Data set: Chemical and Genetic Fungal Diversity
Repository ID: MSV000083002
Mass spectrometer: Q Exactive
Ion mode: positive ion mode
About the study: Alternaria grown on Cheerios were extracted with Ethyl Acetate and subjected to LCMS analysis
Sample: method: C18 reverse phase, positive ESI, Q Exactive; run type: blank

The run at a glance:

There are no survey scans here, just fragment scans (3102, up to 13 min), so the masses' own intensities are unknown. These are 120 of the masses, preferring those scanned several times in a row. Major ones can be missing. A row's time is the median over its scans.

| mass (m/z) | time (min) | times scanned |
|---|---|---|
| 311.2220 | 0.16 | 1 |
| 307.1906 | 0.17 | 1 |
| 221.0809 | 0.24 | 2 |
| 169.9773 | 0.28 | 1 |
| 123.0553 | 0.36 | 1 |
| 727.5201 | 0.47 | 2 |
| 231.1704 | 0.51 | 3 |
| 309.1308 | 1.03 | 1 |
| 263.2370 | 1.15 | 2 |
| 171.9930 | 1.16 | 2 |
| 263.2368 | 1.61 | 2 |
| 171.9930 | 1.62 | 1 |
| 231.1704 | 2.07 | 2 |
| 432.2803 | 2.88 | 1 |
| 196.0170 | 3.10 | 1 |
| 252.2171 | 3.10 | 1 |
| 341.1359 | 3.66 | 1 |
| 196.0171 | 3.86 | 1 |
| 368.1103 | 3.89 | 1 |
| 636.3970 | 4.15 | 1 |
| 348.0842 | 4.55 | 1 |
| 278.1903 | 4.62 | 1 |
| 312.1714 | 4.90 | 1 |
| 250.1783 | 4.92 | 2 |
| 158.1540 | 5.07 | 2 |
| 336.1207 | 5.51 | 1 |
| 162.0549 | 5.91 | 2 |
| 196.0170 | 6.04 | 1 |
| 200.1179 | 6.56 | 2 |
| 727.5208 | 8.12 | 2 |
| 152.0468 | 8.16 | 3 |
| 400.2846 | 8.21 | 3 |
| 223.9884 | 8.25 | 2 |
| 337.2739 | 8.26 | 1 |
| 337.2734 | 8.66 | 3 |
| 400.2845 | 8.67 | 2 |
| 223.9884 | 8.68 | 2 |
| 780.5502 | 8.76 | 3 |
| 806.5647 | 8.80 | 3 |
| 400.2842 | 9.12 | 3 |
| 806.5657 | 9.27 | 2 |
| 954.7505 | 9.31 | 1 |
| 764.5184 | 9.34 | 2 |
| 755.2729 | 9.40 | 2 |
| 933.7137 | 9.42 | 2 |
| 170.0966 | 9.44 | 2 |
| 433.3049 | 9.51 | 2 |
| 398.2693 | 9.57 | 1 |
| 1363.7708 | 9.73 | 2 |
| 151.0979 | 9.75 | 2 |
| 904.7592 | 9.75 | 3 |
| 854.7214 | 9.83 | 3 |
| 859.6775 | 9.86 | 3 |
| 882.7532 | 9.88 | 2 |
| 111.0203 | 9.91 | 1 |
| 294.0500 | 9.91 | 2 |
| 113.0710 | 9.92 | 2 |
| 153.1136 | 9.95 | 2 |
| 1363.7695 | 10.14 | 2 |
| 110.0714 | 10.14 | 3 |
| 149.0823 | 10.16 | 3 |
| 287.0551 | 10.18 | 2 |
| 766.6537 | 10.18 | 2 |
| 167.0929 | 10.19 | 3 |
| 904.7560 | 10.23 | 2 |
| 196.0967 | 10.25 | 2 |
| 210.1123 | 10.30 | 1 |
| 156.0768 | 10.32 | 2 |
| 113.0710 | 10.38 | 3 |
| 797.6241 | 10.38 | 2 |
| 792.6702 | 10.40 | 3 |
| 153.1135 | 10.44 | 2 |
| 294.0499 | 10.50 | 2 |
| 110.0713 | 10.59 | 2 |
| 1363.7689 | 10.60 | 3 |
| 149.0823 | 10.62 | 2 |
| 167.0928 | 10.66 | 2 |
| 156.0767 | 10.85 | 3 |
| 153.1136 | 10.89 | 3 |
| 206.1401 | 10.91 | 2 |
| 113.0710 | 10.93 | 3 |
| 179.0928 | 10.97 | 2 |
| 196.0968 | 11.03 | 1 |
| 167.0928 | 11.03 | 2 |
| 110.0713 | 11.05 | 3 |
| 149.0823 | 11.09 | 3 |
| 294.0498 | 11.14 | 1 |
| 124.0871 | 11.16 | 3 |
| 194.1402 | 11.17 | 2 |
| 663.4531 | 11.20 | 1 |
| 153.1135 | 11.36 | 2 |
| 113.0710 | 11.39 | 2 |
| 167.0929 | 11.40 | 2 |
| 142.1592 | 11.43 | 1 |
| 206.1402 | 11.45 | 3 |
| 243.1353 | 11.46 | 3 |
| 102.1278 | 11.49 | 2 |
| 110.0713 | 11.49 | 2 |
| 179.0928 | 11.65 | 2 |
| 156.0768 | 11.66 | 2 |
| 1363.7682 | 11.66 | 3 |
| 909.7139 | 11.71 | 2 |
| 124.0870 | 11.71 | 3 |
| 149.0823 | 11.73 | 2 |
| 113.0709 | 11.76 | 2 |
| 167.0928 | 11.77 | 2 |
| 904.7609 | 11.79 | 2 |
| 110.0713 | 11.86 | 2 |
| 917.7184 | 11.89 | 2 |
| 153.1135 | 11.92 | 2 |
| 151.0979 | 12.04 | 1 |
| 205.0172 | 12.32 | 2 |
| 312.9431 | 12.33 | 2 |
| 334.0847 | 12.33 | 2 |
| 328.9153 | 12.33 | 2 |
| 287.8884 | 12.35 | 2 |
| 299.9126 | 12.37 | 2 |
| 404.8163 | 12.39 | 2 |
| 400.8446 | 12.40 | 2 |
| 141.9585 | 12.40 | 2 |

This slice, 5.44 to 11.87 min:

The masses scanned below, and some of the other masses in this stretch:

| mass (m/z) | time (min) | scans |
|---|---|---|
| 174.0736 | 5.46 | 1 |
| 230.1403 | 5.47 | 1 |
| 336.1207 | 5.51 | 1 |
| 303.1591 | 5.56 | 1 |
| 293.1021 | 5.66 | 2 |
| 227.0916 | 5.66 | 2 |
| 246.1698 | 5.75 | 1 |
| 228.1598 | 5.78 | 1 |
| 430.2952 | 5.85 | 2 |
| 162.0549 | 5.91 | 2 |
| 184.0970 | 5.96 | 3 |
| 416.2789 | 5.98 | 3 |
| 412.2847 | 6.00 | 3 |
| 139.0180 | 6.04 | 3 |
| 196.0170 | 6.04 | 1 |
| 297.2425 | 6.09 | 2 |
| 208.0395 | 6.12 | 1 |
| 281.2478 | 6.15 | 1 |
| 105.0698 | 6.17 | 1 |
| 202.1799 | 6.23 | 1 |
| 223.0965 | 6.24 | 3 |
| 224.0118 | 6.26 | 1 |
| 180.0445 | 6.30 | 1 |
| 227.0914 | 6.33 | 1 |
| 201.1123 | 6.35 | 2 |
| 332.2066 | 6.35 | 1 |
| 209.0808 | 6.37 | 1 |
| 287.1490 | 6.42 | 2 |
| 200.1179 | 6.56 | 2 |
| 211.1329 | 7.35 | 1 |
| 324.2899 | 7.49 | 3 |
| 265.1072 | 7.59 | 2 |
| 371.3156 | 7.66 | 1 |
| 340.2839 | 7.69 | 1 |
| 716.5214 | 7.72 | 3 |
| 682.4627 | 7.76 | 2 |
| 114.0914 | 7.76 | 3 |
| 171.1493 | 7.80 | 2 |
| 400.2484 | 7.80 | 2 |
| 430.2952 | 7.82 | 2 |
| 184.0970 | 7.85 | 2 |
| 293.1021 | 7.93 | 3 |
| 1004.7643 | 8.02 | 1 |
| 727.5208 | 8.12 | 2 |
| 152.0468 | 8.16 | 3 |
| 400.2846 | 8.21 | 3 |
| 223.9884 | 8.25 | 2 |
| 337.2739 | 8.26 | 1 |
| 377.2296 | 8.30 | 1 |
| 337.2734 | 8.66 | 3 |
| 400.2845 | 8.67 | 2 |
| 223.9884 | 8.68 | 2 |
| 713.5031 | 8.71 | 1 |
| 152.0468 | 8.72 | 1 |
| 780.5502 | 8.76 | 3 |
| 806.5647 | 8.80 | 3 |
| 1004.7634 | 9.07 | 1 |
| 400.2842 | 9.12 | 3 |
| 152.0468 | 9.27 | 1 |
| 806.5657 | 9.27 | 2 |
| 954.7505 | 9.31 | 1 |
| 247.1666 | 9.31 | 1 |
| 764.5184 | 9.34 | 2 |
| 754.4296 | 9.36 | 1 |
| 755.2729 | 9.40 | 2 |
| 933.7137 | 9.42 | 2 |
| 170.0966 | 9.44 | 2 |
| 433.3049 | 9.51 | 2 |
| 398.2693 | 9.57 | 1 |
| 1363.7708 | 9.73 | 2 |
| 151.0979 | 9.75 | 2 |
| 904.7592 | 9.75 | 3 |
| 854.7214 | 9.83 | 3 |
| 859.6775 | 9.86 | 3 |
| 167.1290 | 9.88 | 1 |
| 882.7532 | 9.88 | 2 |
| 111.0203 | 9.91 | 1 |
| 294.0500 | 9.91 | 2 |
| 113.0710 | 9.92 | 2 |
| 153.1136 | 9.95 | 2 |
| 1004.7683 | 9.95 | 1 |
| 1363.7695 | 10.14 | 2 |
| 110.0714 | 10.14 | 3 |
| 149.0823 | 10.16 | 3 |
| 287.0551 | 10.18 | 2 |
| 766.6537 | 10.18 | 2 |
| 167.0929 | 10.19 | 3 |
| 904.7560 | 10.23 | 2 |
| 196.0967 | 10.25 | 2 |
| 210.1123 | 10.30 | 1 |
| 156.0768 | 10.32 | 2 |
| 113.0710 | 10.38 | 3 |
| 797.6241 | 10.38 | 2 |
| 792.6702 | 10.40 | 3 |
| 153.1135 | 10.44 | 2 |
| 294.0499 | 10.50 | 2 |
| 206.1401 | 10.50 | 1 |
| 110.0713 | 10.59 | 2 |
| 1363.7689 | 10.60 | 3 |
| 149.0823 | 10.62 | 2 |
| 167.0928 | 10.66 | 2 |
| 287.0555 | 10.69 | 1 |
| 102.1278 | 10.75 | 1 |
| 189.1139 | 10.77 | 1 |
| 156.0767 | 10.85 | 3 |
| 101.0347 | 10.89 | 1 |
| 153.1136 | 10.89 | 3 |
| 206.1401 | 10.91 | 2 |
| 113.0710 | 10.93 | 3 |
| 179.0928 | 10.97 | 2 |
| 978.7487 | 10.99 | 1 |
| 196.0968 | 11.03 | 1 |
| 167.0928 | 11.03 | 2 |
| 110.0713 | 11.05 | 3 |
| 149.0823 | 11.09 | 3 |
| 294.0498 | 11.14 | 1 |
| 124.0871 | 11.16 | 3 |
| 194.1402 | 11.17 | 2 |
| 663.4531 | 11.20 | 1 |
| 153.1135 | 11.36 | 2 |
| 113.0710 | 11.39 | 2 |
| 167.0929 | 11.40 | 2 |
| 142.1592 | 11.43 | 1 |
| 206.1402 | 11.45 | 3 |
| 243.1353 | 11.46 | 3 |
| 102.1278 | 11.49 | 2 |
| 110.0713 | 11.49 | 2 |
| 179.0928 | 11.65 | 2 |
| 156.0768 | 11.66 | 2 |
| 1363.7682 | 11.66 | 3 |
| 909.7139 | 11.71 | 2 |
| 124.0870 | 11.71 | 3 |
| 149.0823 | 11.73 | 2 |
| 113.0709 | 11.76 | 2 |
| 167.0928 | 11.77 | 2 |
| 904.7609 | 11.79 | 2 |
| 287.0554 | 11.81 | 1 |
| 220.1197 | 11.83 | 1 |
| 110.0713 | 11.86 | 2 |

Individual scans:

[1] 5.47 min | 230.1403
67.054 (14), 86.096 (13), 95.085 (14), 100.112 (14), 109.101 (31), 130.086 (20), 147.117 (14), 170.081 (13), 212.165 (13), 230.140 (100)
Low-mass fragments fit 130.086 C6H12NO2+, 109.101 C8H13+, 100.112 C6H14N+, 95.085 C7H11+, 86.096 C5H12N+, 67.054 C5H7+. Possible markers: 86.096 (leucine or isoleucine immonium).

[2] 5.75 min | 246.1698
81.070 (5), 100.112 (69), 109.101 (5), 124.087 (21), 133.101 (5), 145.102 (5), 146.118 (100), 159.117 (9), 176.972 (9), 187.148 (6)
Composition C12H24NO4+; not identified further. Estimated probability 1.00.
Annotated peaks:
146.118 = C7H16NO2+
145.102 = C11H13+
133.101 = C10H13+
109.101 = C8H13+
100.112 = C6H14N+
81.070 = C6H9+

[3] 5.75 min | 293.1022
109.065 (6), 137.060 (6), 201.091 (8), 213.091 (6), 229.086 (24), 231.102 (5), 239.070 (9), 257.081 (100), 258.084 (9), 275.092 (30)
C15H16O6, [M+H]+: Altenuene or an isomer (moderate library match). COc1cc(O)c2c(c1)C1=CC(O)C(O)CC1(C)OC2=O.
Annotated peaks:
275.092 = C15H15O5+ (loss of H2O)
257.081 = C15H13O4+ (loss of 2 H2O)
239.070 = C15H11O3+ (loss of 3 H2O)
231.102 = C14H15O3+ (loss of CH2O3)
229.086 = C14H13O3+ (loss of CH2O2 + H2O)
213.091 = C14H13O2+ (loss of CH4O4)
201.091 = C13H13O2+ (loss of C2H4O4)

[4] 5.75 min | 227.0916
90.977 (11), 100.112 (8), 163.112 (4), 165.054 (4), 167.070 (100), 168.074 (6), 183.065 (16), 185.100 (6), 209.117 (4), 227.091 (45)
C11H15O5+; most likely C11H14O5 as [M+H]+. No structure assigned. Estimated probability 0.93.
Annotated peaks:
227.091 = precursor
183.065 = C9H11O4+ (loss of C2H4O)
167.070 = C9H11O3+ (loss of C2H4O2)
165.054 = C9H9O3+ (loss of C2H6O2)

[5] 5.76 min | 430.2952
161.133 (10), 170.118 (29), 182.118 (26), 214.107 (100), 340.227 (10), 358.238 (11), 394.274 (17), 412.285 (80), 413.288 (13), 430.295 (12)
C26H39NO4, [M+H]+, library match (level 2). SMILES CCC(C)c1c(O)c(C(=O)C2C3C(C)CC(C)CC3C=CC2C2(C)OC2C)c(O)n1C.
Annotated peaks:
430.295 = precursor
412.285 = C26H38NO3+ (loss of H2O)
394.274 = C26H36NO2+ (loss of 2 H2O)
358.238 = C22H32NO3+ (piece *C1C=CC2CC(C)CC(C)C2C1C(=O)c1c(O)c(C(C)CC)n(C)c1O)
340.227 = C22H30NO2+ (loss of C4H10O2)
214.107 = C10H16NO4+
182.118 = C10H16NO2+
170.118 = C9H16NO2+ (piece *c1c(O)c(C(C)CC)n(C)c1O)
161.133 = C12H17+

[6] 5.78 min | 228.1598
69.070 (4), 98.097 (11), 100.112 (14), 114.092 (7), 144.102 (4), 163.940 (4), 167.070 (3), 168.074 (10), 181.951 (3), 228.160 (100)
Composition C12H22NO3+; not identified further. Estimated probability 0.97.
Annotated peaks:
228.160 = precursor
144.102 = C7H14NO2+ (loss of C5H8O)
114.092 = C6H12NO+
100.112 = C6H14N+
98.097 = C6H12N+
69.070 = C5H9+
Ranked candidates for C12H21NO3 [M+H]+:
10% 3-butan-2-yl-4-methyl-6-propan-2-ylmorpholine-2,5-dione, CCC(C)C1C(=O)OC(C(C)C)C(=O)N1C
90% none of these

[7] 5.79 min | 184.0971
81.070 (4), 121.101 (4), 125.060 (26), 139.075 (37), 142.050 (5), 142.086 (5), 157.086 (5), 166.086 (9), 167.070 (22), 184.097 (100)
C9H14NO3+; most likely C9H13NO3 as [M+H]+. No structure assigned. Estimated probability 0.91.
Annotated peaks:
184.097 = precursor
167.070 = C9H11O3+ (loss of NH3)
166.086 = C9H12NO2+ (loss of H2O)
157.086 = C8H13O3+ (loss of HCN)
142.086 = C7H12NO2+ (loss of C2H2O)
142.050 = C6H8NO3+ (loss of C3H6)
139.075 = C8H11O2+ (loss of CH3NO)
125.060 = C7H9O2+ (loss of C2H5NO)
81.070 = C6H9+
Ranked candidates for C9H13NO3 [M+H]+:
15% 3-Aipta, CC(=O)C1=C(O)C(C(C)C)NC1=O
85% none of these

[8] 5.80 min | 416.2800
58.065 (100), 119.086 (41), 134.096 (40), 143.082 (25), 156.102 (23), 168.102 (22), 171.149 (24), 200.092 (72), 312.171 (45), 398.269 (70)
C25H38NO4+; most likely C25H37NO4 as [M+H]+. No structure assigned. Estimated probability 0.98.
Annotated peaks:
398.269 = C25H36NO3+ (loss of H2O)
312.171 = C20H24O3+•
200.092 = C9H14NO4+
168.102 = C9H14NO2+
156.102 = C8H14NO2+
134.096 = C9H12N+
119.086 = C9H11+
58.065 = C3H8N+
Ranked candidates for C25H37NO4 [M+H]+:
27% CC1CC(C)C2C(C=CC(C3(C)OC3C)C2C(=O)C2=C(O)C(C(C)C)N(C)C2=O)C1
73% none of these

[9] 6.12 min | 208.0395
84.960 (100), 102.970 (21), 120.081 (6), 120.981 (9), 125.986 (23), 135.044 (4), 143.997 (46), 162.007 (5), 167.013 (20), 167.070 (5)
Reads as calcium adduct ion (CaC7H10N3O2+). Estimated probability 0.80.

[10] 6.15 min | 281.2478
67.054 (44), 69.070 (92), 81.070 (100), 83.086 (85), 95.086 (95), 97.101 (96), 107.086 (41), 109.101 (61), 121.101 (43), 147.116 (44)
Low-mass fragments fit 121.101 C9H13+, 109.101 C8H13+, 107.086 C8H11+, 97.101 C7H13+, 95.086 C7H11+, 83.086 C6H11+, 81.070 C6H9+, 69.070 C5H9+, 67.054 C5H7+.

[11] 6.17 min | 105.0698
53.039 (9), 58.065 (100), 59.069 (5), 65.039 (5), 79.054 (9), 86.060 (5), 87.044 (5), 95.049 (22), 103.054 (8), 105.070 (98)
Composition C8H9+; not identified further.

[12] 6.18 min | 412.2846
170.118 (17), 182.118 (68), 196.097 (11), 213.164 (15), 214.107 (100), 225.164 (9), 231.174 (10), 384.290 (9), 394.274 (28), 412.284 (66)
Composition C26H38NO3+; not identified further. Estimated probability 0.99.
Annotated peaks:
412.284 = precursor
394.274 = C26H36NO2+ (loss of H2O)
384.290 = C25H38NO2+ (loss of CO)
231.174 = C16H23O+
225.164 = C17H21+
213.164 = C16H21+
196.097 = C10H14NO3+
182.118 = C10H16NO2+
170.118 = C9H16NO2+

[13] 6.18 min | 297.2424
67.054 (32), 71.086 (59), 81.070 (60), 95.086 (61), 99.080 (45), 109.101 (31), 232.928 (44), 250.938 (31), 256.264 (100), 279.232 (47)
Composition C18H33O3+; not identified further. Estimated probability 1.00.
Annotated peaks:
279.232 = C18H31O2+ (loss of H2O)
109.101 = C8H13+
99.080 = C6H11O+
95.086 = C7H11+
81.070 = C6H9+
71.086 = C5H11+
67.054 = C5H7+

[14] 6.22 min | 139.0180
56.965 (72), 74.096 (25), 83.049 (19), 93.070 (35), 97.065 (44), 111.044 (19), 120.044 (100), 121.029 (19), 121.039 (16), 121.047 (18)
Reads as calcium adduct ion (CaC4H7N2O+). A better scan would help confirm this. Estimated probability 0.77.

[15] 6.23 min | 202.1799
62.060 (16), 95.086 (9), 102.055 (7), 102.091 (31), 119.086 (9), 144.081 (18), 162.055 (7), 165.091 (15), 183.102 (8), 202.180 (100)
Best ion formula, uncertain: C11H24NO2+. Estimated probability 0.50.
Annotated peaks:
202.180 = precursor
102.091 = C5H12NO+
102.055 = C4H8NO2+
95.086 = C7H11+
62.060 = C2H8NO+
Ranked candidates for C11H23NO2 [M+H]+:
14% 4-Hydroxy-1-(2-hydroxyethyl)-2,2,6,6-tetramethylpiperidine, CC1(C)CC(O)CC(C)(C)N1CCO
86% none of these

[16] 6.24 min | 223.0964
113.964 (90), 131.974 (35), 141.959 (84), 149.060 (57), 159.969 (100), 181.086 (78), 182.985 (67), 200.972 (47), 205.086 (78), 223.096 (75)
C12H15O4+; most likely C12H14O4 as [M+H]+. No structure assigned. Much of the strong signal is not assigned to this ion.

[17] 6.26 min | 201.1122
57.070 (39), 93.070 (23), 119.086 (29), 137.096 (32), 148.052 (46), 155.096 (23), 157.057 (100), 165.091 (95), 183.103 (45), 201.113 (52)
C10H17O4+; most likely C10H16O4 as [M+H]+. No structure assigned.

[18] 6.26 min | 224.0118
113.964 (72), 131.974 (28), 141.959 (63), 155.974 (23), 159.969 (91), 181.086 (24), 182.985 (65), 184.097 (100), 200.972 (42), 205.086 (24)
Reads as iron adduct ion (FeC7H10N3O2+). Estimated probability 0.90.

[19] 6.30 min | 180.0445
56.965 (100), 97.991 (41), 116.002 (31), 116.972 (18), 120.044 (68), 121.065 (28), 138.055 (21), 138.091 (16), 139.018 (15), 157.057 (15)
No confident match or formula.

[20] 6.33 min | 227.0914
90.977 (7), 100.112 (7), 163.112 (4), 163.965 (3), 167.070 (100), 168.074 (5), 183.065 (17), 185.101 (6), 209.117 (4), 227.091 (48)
C11H15O5+; most likely C11H14O5 as [M+H]+. No structure assigned. Estimated probability 0.79.
Annotated peaks:
227.091 = precursor
183.065 = C9H11O4+ (loss of C2H4O)
167.070 = C9H11O3+ (loss of C2H4O2)

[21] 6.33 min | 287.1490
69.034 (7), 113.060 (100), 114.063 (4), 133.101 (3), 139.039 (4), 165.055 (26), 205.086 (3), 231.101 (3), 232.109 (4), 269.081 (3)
[M+H]+ of C14H22O6; best candidate, uncertain: C=C(C)C(=O)OCCOCCOCCOC(=O)C(=C)C. Estimated probability 0.69.
Annotated peaks:
113.060 = C6H9O2+
69.034 = C4H5O+
Ranked candidates for C14H22O6 [M+H]+:
69% C=C(C)C(=O)OCCOCCOCCOC(=O)C(=C)C
31% none of these

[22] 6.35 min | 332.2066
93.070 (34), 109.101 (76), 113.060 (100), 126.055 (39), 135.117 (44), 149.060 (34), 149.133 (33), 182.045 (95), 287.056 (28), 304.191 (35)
Low-mass fragments fit 149.133 C11H17+, 135.117 C10H15+, 113.060 C6H9O2+, 109.101 C8H13+, 93.070 C7H9+.

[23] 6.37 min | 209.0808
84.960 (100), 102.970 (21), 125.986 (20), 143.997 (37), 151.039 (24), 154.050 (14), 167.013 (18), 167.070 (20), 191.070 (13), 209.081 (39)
Best ion formula, uncertain: C11H13O4+. Much of the strong signal is not assigned to this ion.

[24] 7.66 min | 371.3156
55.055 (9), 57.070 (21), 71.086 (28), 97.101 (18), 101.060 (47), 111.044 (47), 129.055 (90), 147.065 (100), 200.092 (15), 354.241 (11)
Tentative: Di(2-ethylhexyl) adipate (C22H42O4, [M+H]+), CCCCC(CC)COC(=O)CCCCC(=O)OCC(CC)CCCC, or a close isomer.
Annotated peaks:
147.065 = C6H11O4+
129.055 = C6H9O3+
111.044 = C6H7O2+
101.060 = C5H9O2+
71.086 = C5H11+
57.070 = C4H9+
55.055 = C4H7+

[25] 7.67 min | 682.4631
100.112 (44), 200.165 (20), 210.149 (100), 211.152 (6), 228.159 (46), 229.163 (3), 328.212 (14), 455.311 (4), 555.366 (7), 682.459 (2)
[M+H]+ of Enniatin A (C36H63N3O9); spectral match. C1(C(C)CC)C(=O)OC(C(C)C)C(=O)N(C)C(C(C)CC)C(=O)OC(C(C)C)C(=O)N(C)C(C(C)CC)C(=O)OC(C(C)C)C(=O)N1C No standard was run, so an isomer is possible.
Annotated peaks:
682.459 = precursor
455.311 = C24H43N2O6+
328.212 = C17H30NO5+
228.159 = C12H22NO3+
210.149 = C12H20NO2+
200.165 = C11H22NO2+
100.112 = C6H14N+

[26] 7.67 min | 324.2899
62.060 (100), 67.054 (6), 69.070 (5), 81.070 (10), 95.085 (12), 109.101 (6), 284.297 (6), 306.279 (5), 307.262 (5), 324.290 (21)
Lipid NAE 18:2 (C20H37NO2, [M+H]+); chains and positions are not fixed. Estimated probability 0.98.
Annotated peaks:
324.290 = precursor
306.279 = C20H36NO+ (loss of H2O)
109.101 = C8H13+
95.085 = C7H11+
81.070 = C6H9+
69.070 = C5H9+
67.054 = C5H7+
62.060 = C2H8NO+

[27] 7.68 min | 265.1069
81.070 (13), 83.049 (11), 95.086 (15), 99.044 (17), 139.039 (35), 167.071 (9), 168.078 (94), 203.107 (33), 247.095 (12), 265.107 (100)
Composition C14H17O5+; not identified further. Estimated probability 1.00.
Annotated peaks:
265.107 = precursor
203.107 = C13H15O2+ (loss of CH2O3)
168.078 = C9H12O3+•
167.071 = C9H11O3+ (loss of C5H6O2)
139.039 = C7H7O3+
99.044 = C5H7O2+
95.086 = C7H11+
83.049 = C5H7O+
81.070 = C6H9+

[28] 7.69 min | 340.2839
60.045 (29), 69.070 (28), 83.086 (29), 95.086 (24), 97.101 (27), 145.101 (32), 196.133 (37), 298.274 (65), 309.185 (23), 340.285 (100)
Best ion formula, uncertain: C20H38NO3+. Estimated probability 0.70.
Annotated peaks:
340.285 = precursor
298.274 = C18H36NO2+ (loss of C2H2O)
196.133 = C11H18NO2+
145.101 = C11H13+
97.101 = C7H13+
95.086 = C7H11+
83.086 = C6H11+
69.070 = C5H9+
60.045 = C2H6NO+

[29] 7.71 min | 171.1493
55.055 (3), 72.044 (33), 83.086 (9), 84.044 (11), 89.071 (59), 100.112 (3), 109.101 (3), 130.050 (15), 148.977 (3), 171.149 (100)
C9H19N2O+; most likely C9H18N2O as [M+H]+. No structure assigned. Estimated probability 0.94.
Annotated peaks:
171.149 = precursor
109.101 = C8H13+ (loss of CH6N2O)
100.112 = C6H14N+ (loss of C3H5NO)
89.071 = C3H9N2O+ (loss of C6H10)
84.044 = C4H6NO+ (loss of C5H13N)
83.086 = C6H11+ (loss of C3H8N2O)
72.044 = C3H6NO+ (loss of C6H13N)
55.055 = C4H7+
Ranked candidates for C9H18N2O [M+H]+:
14% 3-Cyclohexyl-1,1-dimethylurea, CN(C)C(=O)NC1CCCCC1
86% none of these

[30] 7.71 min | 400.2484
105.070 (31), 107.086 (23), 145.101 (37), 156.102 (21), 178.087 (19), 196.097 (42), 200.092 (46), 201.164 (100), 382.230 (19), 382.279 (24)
C24H34NO4+; most likely C24H33NO4 as [M+H]+. No structure assigned. Estimated probability 0.98.
Annotated peaks:
201.164 = C15H21+
200.092 = C9H14NO4+
196.097 = C10H14NO3+
178.087 = C10H12NO2+
156.102 = C8H14NO2+
145.101 = C11H13+
107.086 = C8H11+
105.070 = C8H9+
Ranked candidates for C24H33NO4 [M+H]+:
17% CC=CC=CC1C=CC2CC(C)CCC2C1(C)C(=O)C1C(=O)NC(C(C)O)C1=O
7% CC=CC=CC1C=CC2CC(C)CCC2C1(C)C(=O)C1=C(O)C(CO)N(C)C1=O (in silico)
76% none of these

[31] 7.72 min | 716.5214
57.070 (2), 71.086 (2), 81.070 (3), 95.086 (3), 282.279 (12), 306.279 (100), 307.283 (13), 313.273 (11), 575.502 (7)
Lipid PE 34:2 (C39H74NO8P, [M+H]+); chains and positions are not fixed. Estimated probability 0.91.
Annotated peaks:
575.502 = C37H67O4+
313.273 = C19H37O3+
306.279 = C20H36NO+
282.279 = C18H36NO+

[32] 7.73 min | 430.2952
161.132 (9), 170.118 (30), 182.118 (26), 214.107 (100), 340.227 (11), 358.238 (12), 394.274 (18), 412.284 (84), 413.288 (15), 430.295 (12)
[M+H]+ of C26H39NO4; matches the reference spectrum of CCC(C)c1c(O)c(C(=O)C2C3C(C)CC(C)CC3C=CC2C2(C)OC2C)c(O)n1C.
Annotated peaks:
430.295 = precursor
412.284 = C26H38NO3+ (loss of H2O)
394.274 = C26H36NO2+ (loss of 2 H2O)
358.238 = C22H32NO3+ (piece *C1C=CC2CC(C)CC(C)C2C1C(=O)c1c(O)c(C(C)CC)n(C)c1O)
340.227 = C22H30NO2+ (loss of C4H10O2)
214.107 = C10H16NO4+
182.118 = C10H16NO2+
170.118 = C9H16NO2+ (piece *c1c(O)c(C(C)CC)n(C)c1O)
161.132 = C12H17+

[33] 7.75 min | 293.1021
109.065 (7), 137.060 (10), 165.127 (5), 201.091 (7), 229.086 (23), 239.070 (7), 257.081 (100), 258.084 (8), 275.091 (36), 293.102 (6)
Tentative: Altenuene (C15H16O6, [M+H]+), COc1cc(O)c2c(c1)C1=CC(O)C(O)CC1(C)OC2=O, or a close isomer.
Annotated peaks:
293.102 = precursor
275.091 = C15H15O5+ (loss of H2O)
257.081 = C15H13O4+ (loss of 2 H2O)
239.070 = C15H11O3+ (loss of 3 H2O)
229.086 = C14H13O3+ (loss of CH2O2 + H2O)
201.091 = C13H13O2+ (loss of C2H4O4)

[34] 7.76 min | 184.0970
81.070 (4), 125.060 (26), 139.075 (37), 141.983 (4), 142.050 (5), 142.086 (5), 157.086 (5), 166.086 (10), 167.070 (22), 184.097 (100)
C9H14NO3+; most likely C9H13NO3 as [M+H]+. No structure assigned. Estimated probability 0.90.
Annotated peaks:
184.097 = precursor
167.070 = C9H11O3+ (loss of NH3)
166.086 = C9H12NO2+ (loss of H2O)
157.086 = C8H13O3+ (loss of HCN)
142.086 = C7H12NO2+ (loss of C2H2O)
142.050 = C6H8NO3+ (loss of C3H6)
139.075 = C8H11O2+ (loss of CH3NO)
125.060 = C7H9O2+ (loss of C2H5NO)
81.070 = C6H9+
Ranked candidates for C9H13NO3 [M+H]+:
15% 3-Aipta, CC(=O)C1=C(O)C(C(C)C)NC1=O
85% none of these

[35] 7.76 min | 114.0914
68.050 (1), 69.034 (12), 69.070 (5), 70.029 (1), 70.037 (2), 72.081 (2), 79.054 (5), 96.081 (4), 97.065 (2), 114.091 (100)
Composition C6H12NO+; not identified further. Estimated probability 1.00.
Annotated peaks:
114.091 = precursor
97.065 = C6H9O+ (loss of NH3)
96.081 = C6H10N+ (loss of H2O)
79.054 = C6H7+ (loss of H2O + NH3)
72.081 = C4H10N+ (loss of C2H2O)
70.029 = C3H4NO+ (loss of C3H8)
69.070 = C5H9+ (loss of CH3NO)
69.034 = C4H5O+ (loss of C2H7N)
68.050 = C4H6N+ (loss of C2H6O)

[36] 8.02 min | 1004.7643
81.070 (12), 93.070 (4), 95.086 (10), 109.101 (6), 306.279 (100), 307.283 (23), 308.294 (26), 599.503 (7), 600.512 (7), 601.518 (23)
Low-mass fragments fit 109.101 C8H13+, 95.086 C7H11+, 81.070 C6H9+.

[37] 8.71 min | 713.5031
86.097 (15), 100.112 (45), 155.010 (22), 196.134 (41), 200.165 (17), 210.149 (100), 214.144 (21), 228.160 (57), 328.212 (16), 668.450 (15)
Low-mass fragments fit 100.112 C6H14N+, 86.097 C5H12N+. Possible markers: 86.097 (leucine or isoleucine immonium).

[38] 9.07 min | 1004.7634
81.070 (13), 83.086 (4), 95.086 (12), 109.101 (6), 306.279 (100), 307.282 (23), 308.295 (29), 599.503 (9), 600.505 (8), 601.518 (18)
Best ion formula, uncertain: C59H107NO9P+. A better scan would help confirm this. Estimated probability 0.59.
Annotated peaks:
601.518 = C39H69O4+
599.503 = C39H67O4+
308.295 = C20H38NO+
306.279 = C20H36NO+
109.101 = C8H13+
95.086 = C7H11+
83.086 = C6H11+
81.070 = C6H9+
Ranked candidates for C59H106NO9P [M+H]+:
16% CCCCCC=CCC=CCCCCCCCC(=O)NCCOP(=O)(O)OCC(COC(=O)CCCCCCCC=CCCCCCCCC)OC(=O)CCCCCCCC=CCC=CCCCCC
84% none of these

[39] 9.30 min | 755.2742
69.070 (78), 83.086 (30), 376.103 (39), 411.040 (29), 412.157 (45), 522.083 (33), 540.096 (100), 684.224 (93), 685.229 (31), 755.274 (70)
Tentative formulas, best first: C28H52O21P+, score 0.68. Top candidate: [M+H]+ of C28H51O21P. If C28H52O21P+: peaks explained: 83.086 C6H11+, 69.070 C5H9+.

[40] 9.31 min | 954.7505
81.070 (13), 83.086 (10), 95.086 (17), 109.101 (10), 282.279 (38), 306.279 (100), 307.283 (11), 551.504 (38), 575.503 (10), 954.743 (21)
Best ion formula, uncertain: C57H105KNO7+. This ion alone may not settle the call. Estimated probability 0.61.
Annotated peaks:
954.743 = precursor
575.503 = C37H67O4+
551.504 = C35H67O4+
306.279 = C20H36NO+
282.279 = C18H36NO+
109.101 = C8H13+
95.086 = C7H11+
83.086 = C6H11+
81.070 = C6H9+

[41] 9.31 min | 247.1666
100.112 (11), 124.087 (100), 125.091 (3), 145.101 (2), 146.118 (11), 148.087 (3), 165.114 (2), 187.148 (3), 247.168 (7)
Best ion formula, uncertain: C12H19N6+. This ion alone may not settle the call. Estimated probability 0.77.
Annotated peaks:
247.168 = precursor
124.087 = C6H10N3+
100.112 = C6H14N+

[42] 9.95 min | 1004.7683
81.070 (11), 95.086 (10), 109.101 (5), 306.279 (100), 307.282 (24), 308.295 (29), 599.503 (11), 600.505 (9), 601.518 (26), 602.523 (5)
C59H107NO9P+; most likely C59H106NO9P as [M+H]+. No structure assigned. Estimated probability 0.90. Class: Glycerophospholipids.
Annotated peaks:
601.518 = C39H69O4+
599.503 = C39H67O4+
308.295 = C20H38NO+
306.279 = C20H36NO+
109.101 = C8H13+
95.086 = C7H11+
81.070 = C6H9+

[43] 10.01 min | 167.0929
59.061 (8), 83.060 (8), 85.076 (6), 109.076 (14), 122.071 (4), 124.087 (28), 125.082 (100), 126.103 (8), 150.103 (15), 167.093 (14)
C7H11N4O+; most likely C7H10N4O as [M+H]+. No structure assigned. Estimated probability 0.89. Class: Organonitrogen compounds.
Annotated peaks:
167.093 = precursor
125.082 = C5H9N4+ (loss of C2H2O)
124.087 = C6H10N3+ (loss of HNCO)
122.071 = C6H8N3+ (loss of CH3NO)
109.076 = C6H9N2+ (loss of CH2N2O)
85.076 = C4H9N2+ (loss of C3H2N2O)
83.060 = C4H7N2+ (loss of C3H4N2O)
59.061 = C2H7N2+
Ranked candidates for C7H10N4O [M+H]+:
9% CC(=O)Nc1nc(C)nc(C)n1 (in silico)
5% CC(=O)Nc1nnc(C)c(C)n1 (in silico)
4% N-(4-amino-2-methylpyrimidin-5-yl)acetamide, CC(=O)Nc1cnc(C)nc1N
82% none of these

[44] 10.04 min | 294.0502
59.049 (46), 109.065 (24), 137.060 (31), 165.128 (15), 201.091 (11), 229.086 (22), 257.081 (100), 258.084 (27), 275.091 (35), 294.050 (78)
Low-mass fragments fit 59.049 C3H7O+.

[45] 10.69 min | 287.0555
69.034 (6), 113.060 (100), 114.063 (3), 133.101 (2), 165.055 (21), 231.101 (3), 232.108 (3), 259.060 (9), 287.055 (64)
Tentative formulas, best first: C15H11O6+, score 0.86. Top candidate: [M+H]+ of C15H10O6. If C15H11O6+: fragment formulas: 259.060 C14H11O5+, 69.034 C4H5O+.

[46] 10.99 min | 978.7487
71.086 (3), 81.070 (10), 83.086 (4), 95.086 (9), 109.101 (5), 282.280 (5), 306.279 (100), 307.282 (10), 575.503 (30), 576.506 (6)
Low-mass fragments fit 109.101 C8H13+, 95.086 C7H11+, 81.070 C6H9+.

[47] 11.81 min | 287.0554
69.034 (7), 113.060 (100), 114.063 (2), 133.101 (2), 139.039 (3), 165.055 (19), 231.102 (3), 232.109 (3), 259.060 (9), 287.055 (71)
Tentative formulas, best first: C15H11O6+, score 0.88. Top candidate: [M+H]+ of C15H10O6. If C15H11O6+: assigned product ions: 259.060 C14H11O5+, 69.034 C4H5O+.

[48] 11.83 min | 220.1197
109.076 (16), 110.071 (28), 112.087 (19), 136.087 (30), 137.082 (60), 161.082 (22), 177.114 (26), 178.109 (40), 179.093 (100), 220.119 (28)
Best ion formula, uncertain: C10H14N5O+. Estimated probability 0.88.
Annotated peaks:
220.119 = precursor
179.093 = C8H11N4O+ (loss of C2H3N)
178.109 = C8H12N5+ (loss of C2H2O)
161.082 = C8H9N4+ (loss of C2H5NO)
137.082 = C6H9N4+ (loss of C4H5NO)
136.087 = C7H10N3+ (loss of C3H4N2O)
112.087 = C5H10N3+
110.071 = C5H8N3+
109.076 = C6H9N2+

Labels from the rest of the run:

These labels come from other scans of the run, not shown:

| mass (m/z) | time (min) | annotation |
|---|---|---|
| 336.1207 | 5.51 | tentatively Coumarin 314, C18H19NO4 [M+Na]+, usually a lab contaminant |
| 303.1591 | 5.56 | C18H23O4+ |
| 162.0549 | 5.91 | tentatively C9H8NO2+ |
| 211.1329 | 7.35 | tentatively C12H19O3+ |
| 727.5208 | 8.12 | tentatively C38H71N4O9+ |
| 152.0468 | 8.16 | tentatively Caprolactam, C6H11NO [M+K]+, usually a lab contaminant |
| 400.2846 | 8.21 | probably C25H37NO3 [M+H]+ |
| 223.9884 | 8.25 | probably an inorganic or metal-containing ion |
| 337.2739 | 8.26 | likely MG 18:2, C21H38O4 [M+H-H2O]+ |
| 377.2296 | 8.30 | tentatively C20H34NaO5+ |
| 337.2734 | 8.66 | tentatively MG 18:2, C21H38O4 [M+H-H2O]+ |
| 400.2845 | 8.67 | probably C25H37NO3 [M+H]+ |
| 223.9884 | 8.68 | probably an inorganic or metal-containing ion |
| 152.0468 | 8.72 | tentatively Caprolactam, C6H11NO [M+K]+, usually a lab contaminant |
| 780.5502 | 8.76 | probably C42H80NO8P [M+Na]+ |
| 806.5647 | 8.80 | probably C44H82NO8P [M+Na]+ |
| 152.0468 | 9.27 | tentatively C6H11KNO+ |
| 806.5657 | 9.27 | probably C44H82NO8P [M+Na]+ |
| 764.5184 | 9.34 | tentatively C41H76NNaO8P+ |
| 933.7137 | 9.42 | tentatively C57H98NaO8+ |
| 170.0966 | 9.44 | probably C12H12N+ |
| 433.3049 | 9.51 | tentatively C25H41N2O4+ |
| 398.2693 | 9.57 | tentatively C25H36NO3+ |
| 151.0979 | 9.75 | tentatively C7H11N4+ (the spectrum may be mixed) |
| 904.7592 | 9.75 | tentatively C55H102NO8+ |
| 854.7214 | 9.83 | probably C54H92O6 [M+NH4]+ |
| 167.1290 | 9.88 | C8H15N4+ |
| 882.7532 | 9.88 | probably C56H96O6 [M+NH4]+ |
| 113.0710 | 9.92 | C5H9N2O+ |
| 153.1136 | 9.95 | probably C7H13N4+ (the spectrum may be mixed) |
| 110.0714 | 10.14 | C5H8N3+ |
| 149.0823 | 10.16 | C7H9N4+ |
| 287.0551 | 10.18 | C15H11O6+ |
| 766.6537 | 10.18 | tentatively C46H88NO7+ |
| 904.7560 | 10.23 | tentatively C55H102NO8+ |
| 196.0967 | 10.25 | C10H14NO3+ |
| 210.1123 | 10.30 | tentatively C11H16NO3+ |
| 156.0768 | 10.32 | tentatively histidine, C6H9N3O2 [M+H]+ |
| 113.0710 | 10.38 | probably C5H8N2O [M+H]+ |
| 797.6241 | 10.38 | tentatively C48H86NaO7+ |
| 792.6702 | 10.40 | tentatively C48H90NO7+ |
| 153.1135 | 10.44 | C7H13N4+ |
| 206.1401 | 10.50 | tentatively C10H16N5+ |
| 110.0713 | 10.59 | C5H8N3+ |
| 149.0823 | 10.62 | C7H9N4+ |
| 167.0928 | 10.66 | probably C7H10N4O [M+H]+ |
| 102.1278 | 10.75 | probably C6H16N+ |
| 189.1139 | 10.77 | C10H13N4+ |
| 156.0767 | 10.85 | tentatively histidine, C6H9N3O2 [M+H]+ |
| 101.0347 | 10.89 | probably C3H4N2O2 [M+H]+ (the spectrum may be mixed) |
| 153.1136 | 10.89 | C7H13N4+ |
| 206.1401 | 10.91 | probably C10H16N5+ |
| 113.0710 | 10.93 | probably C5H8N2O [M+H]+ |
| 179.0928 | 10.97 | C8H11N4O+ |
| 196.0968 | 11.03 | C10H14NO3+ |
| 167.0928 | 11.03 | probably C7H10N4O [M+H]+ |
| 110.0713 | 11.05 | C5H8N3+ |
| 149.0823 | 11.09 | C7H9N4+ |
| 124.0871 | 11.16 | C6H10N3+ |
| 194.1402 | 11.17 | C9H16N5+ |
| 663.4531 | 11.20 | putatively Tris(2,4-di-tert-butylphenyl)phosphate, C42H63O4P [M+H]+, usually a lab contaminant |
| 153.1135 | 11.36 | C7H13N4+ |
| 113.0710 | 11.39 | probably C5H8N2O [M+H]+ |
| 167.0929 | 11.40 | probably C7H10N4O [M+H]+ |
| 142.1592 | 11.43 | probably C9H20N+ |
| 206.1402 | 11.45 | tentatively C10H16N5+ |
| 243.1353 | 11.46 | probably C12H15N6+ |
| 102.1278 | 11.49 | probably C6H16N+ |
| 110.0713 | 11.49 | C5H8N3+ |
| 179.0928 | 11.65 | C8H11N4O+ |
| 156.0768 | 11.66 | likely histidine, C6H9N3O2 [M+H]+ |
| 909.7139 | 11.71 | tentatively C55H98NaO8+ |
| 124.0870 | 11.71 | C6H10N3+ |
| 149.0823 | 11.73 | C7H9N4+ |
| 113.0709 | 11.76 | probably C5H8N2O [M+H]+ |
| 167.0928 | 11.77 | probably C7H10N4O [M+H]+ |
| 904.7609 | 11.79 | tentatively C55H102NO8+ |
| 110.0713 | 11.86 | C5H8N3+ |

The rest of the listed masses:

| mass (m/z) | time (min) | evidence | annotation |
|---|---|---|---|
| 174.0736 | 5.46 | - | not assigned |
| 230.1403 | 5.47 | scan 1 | not assigned |
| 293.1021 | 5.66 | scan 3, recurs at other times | tentatively Altenuene or an isomer, C15H16O6 [M+H]+ (perhaps background, or a peak's tail) |
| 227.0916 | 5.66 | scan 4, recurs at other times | probably C11H14O5 [M+H]+ (perhaps background, or a peak's tail) |
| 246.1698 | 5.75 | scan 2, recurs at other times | C12H24NO4+ (perhaps background, or a peak's tail) |
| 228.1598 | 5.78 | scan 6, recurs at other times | C12H22NO3+ (perhaps background, or a peak's tail) |
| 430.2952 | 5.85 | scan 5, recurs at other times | putatively CCC(C)c1c(O)c(C(=O)C2C3C(C)CC(C)CC3C=CC2C2(C)OC2C)c(O)n1C, C26H39NO4 [M+H]+ (perhaps background, or a peak's tail) |
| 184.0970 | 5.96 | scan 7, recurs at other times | probably C9H13NO3 [M+H]+ (perhaps background, or a peak's tail) |
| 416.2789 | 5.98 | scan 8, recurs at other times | probably C25H37NO4 [M+H]+ (perhaps background, or a peak's tail) |
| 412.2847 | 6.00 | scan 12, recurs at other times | C26H38NO3+ (perhaps background, or a peak's tail) |
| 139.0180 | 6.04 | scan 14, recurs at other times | probably a calcium adduct ion (perhaps background, or a peak's tail) |
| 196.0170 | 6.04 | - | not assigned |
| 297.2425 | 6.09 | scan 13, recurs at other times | C18H33O3+ (perhaps background, or a peak's tail) |
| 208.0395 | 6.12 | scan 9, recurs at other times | probably a calcium adduct ion (perhaps background, or a peak's tail) |
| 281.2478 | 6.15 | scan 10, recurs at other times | not assigned (perhaps background, or a peak's tail) |
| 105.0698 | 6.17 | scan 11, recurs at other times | probably C8H9+ (perhaps background, or a peak's tail) |
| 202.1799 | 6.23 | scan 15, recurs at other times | tentatively C11H24NO2+ (perhaps background, or a peak's tail) |
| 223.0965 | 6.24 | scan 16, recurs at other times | probably C12H14O4 [M+H]+ (the spectrum may be mixed) (perhaps background, or a peak's tail) |
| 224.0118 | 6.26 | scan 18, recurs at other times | probably an iron adduct ion (perhaps background, or a peak's tail) |
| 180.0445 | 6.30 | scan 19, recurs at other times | not assigned (perhaps background, or a peak's tail) |
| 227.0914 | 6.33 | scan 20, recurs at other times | probably C11H14O5 [M+H]+ (perhaps background, or a peak's tail) |
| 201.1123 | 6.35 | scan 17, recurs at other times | probably C10H16O4 [M+H]+ (perhaps background, or a peak's tail) |
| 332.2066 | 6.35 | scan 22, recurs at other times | not assigned (perhaps background, or a peak's tail) |
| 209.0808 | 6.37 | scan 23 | tentatively C11H13O4+ (the spectrum may be mixed) |
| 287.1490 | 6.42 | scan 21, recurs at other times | tentatively C=C(C)C(=O)OCCOCCOCCOC(=O)C(=C)C, C14H22O6 [M+H]+, usually a lab contaminant (perhaps background, or a peak's tail) |
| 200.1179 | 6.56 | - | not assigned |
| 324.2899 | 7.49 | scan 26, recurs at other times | NAE 18:2, C20H37NO2 [M+H]+ (perhaps background, or a peak's tail) |
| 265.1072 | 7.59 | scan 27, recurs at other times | C14H17O5+ (perhaps background, or a peak's tail) |
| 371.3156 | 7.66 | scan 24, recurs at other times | tentatively Di(2-ethylhexyl) adipate or an isomer, C22H42O4 [M+H]+, usually a lab contaminant (perhaps background, or a peak's tail) |
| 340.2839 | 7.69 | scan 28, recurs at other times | tentatively C20H38NO3+ (perhaps background, or a peak's tail) |
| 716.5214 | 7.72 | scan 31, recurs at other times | PE 34:2, C39H74NO8P [M+H]+ (perhaps background, or a peak's tail) |
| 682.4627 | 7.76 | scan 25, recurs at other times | putatively Enniatin A or an isomer, C36H63N3O9 [M+H]+ (perhaps background, or a peak's tail) |
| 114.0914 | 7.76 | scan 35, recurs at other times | C6H12NO+ (perhaps background, or a peak's tail) |
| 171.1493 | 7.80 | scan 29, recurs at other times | probably C9H18N2O [M+H]+ (perhaps background, or a peak's tail) |
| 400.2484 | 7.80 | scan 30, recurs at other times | probably C24H33NO4 [M+H]+ (perhaps background, or a peak's tail) |
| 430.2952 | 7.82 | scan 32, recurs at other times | putatively CCC(C)c1c(O)c(C(=O)C2C3C(C)CC(C)CC3C=CC2C2(C)OC2C)c(O)n1C, C26H39NO4 [M+H]+ (perhaps background, or a peak's tail) |
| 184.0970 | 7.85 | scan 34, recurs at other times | probably C9H13NO3 [M+H]+ (perhaps background, or a peak's tail) |
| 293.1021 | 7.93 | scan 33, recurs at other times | tentatively Altenuene or an isomer, C15H16O6 [M+H]+ (perhaps background, or a peak's tail) |
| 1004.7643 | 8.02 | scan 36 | not assigned |
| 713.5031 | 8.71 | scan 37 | not assigned |
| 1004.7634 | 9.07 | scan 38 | tentatively C59H107NO9P+ |
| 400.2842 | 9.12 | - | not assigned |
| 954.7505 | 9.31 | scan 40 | tentatively C57H105KNO7+ |
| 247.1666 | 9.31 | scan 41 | tentatively C12H19N6+ |
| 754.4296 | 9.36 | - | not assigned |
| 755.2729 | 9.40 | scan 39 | not assigned |
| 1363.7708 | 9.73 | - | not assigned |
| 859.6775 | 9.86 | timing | probably [M+Na]+ of the molecule that gives 854.7214 (C54H92O6) |
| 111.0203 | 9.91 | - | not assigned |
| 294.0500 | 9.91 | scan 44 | not assigned |
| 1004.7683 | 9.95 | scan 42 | probably C59H106NO9P [M+H]+ |
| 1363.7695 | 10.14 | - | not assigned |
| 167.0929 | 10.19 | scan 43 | probably C7H10N4O [M+H]+ |
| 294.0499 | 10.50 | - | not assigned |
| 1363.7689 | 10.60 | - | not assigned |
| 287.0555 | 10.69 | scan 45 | not assigned |
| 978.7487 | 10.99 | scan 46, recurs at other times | not assigned (perhaps background, or a peak's tail) |
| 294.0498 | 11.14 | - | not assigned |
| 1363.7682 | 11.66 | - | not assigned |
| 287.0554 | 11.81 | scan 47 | not assigned |
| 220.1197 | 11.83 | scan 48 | tentatively C10H14N5O+ |

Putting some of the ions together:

- At 9.83 min, 2 masses probably come from one molecule, C54H92O6: 854.7214 [M+NH4]+ and 859.6775 [M+Na]+.